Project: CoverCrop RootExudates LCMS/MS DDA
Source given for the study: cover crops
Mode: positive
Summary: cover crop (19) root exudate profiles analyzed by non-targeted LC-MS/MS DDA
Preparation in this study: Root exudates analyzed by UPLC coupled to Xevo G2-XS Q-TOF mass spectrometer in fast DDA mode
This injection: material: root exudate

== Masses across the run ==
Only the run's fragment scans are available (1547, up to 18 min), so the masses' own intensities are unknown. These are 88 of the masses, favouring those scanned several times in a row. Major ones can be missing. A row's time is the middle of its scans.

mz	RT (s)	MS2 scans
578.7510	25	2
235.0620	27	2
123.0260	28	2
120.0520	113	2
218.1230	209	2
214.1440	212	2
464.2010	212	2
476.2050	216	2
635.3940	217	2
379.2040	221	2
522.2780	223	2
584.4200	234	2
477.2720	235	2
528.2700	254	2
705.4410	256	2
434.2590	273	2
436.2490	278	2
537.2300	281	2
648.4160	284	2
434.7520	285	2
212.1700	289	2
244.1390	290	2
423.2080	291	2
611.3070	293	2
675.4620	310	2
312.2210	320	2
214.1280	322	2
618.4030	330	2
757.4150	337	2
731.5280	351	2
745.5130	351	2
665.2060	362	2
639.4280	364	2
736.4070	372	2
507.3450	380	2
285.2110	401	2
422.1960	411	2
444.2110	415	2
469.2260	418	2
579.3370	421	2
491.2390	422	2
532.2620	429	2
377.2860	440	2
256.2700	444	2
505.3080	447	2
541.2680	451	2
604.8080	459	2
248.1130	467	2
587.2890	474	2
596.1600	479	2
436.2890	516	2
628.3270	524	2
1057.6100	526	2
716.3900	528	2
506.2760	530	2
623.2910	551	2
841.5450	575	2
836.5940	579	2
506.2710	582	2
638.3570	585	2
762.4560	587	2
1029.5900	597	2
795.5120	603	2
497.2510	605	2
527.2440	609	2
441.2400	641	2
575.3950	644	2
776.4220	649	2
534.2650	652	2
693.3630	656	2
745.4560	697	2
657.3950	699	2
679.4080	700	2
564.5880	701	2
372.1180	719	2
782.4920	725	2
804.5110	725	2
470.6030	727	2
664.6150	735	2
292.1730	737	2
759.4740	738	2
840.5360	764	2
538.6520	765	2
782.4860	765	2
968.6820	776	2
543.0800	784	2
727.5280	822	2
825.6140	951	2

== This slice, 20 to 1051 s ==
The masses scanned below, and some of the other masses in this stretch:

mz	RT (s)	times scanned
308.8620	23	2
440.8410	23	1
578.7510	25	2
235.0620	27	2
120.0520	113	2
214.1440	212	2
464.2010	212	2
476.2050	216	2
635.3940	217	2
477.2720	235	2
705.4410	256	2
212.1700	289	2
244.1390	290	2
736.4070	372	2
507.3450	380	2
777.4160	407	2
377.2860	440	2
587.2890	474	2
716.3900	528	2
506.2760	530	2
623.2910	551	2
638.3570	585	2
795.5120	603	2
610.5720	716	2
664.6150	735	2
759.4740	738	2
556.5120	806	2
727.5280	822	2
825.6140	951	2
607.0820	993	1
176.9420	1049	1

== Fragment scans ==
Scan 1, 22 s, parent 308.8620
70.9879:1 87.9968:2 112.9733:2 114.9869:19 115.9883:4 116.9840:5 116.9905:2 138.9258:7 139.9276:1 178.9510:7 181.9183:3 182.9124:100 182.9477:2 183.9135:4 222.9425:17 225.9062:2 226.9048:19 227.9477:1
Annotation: Likely inorganic or metal-containing ion. Confidence 0.80.

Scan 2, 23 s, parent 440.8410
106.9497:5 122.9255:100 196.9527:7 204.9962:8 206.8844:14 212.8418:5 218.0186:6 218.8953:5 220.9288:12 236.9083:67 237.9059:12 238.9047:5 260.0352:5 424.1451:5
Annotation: Likely inorganic or metal-containing ion. Confidence 0.65.

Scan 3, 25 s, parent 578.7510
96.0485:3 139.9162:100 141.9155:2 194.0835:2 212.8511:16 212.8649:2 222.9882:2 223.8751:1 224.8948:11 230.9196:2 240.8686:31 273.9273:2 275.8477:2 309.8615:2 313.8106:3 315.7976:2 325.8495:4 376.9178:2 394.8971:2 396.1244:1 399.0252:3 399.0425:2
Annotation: Likely inorganic or metal-containing ion. Confidence 0.65.

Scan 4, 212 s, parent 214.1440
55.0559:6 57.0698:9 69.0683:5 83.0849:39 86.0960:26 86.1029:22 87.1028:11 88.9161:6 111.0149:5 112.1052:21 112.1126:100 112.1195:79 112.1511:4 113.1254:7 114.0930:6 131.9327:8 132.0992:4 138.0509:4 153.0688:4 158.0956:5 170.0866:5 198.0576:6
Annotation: Likely formula C11H19NO3 ([M+H]+, ion C11H20NO3+). Confidence 0.71.
Annotated peaks:
- 112.1126 C7H14N+ (C4H6O3 lost)
- 86.0960 C5H12N+ (C6H8O3 lost)
- 83.0849 C6H11+ (C5H9NO3 lost)
- 69.0683 C5H9+ (C6H11NO3 lost)
- 57.0698 C4H9+ (C7H11NO3 lost)

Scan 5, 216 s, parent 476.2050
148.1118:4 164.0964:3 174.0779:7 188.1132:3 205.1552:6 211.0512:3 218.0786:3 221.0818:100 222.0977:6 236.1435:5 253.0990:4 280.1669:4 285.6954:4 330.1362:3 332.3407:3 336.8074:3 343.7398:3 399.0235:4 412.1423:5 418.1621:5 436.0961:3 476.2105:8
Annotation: Ion formula probably C28H30NO6+. Confidence 0.58.
Annotated peaks:
- 476.2105 precursor
- 418.1621 C25H24NO5+ (C3H6O lost)
- 236.1435 C17H18N+
- 222.0977 C8H16NO6+
- 221.0818 C12H13O4+

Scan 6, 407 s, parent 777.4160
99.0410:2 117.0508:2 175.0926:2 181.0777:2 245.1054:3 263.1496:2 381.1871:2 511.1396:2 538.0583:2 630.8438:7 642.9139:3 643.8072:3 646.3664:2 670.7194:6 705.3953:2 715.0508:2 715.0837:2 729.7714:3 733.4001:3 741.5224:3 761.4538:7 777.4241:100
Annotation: Ion formula probably C36H66NaO16+. This ion alone may not settle the call.

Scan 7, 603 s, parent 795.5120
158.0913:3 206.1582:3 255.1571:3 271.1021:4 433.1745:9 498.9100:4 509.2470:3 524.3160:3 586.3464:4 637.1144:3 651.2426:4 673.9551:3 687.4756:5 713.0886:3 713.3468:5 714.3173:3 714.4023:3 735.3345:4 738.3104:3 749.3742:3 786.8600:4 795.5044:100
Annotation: Ion formula probably C38H76NaO15+. This ion alone may not settle the call.

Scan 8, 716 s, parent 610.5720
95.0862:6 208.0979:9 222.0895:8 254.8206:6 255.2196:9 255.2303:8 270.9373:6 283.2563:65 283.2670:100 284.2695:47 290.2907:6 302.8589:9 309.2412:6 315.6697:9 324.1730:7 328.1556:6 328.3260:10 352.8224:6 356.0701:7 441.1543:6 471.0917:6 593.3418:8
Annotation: Ion formula probably C38H76NO4+.

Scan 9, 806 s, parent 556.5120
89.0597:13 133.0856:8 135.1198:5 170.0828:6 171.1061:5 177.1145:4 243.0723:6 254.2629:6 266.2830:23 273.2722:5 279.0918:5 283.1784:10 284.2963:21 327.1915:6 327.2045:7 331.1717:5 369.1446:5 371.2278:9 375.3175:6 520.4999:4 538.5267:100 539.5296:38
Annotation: Likely inorganic or metal-containing ion. Confidence 0.80.

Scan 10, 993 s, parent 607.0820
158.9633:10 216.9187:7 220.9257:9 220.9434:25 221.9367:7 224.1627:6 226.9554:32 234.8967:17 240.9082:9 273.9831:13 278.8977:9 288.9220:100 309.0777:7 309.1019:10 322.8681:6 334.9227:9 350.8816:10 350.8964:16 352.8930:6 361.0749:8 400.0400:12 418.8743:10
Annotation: Likely inorganic or metal-containing ion. Confidence 0.65.

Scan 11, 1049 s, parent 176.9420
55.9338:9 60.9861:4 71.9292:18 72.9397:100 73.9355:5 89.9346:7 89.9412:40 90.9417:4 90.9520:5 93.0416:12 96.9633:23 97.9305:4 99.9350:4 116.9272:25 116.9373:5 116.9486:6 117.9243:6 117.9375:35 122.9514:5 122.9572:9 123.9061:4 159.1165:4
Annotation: Likely inorganic or metal-containing ion. Confidence 0.65.

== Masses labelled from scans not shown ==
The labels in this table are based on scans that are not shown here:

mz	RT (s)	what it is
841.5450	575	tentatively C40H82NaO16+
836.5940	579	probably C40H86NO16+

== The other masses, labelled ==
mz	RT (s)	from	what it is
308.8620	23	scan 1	probably an inorganic or metal-containing ion
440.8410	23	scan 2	probably an inorganic or metal-containing ion
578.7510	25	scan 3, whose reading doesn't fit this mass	unassigned
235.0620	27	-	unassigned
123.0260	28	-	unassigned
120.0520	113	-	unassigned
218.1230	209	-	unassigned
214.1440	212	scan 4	probably C11H19NO3 [M+H]+
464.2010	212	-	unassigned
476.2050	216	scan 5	tentatively C28H30NO6+
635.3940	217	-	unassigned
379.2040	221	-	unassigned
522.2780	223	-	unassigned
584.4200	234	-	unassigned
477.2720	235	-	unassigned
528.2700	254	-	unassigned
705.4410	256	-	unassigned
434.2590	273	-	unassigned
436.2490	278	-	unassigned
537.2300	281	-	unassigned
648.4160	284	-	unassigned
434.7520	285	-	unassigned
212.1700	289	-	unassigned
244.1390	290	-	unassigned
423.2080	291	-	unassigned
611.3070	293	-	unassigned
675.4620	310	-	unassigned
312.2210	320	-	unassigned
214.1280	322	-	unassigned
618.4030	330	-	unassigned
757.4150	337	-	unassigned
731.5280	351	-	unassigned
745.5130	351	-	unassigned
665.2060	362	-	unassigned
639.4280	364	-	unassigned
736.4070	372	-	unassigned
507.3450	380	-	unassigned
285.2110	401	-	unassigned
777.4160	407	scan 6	tentatively C36H66NaO16+
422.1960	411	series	likely an ethoxylated polymer, in a series 44.026 Da apart in neutral mass
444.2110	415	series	likely an ethoxylated polymer, in a series 44.026 Da apart in neutral mass
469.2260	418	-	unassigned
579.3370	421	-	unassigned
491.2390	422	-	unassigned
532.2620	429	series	likely an ethoxylated polymer, in a series 44.026 Da apart in neutral mass
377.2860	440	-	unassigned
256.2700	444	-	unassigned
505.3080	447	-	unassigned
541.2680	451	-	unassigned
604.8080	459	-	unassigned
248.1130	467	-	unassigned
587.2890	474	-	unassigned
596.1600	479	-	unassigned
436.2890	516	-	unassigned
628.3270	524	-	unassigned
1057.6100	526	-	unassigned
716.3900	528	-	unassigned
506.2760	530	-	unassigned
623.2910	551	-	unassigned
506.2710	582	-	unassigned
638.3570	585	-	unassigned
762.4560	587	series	likely an ethoxylated polymer, in a series 44.026 Da apart in neutral mass
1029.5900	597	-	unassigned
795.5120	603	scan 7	tentatively C38H76NaO15+
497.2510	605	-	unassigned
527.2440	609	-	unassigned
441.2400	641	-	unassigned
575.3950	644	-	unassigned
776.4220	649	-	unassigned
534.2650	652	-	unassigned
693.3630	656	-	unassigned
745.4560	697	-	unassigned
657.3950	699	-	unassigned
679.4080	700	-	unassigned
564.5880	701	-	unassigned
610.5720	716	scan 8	tentatively C38H76NO4+
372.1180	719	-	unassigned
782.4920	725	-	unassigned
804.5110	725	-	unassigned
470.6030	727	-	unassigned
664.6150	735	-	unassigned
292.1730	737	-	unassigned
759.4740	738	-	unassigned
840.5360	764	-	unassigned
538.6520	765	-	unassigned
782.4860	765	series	likely an ethoxylated polymer, in a series 44.026 Da apart in neutral mass
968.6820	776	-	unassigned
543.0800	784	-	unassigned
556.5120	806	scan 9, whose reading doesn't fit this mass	unassigned
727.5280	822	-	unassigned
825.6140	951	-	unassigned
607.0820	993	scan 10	probably an inorganic or metal-containing ion
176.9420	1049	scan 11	probably an inorganic or metal-containing ion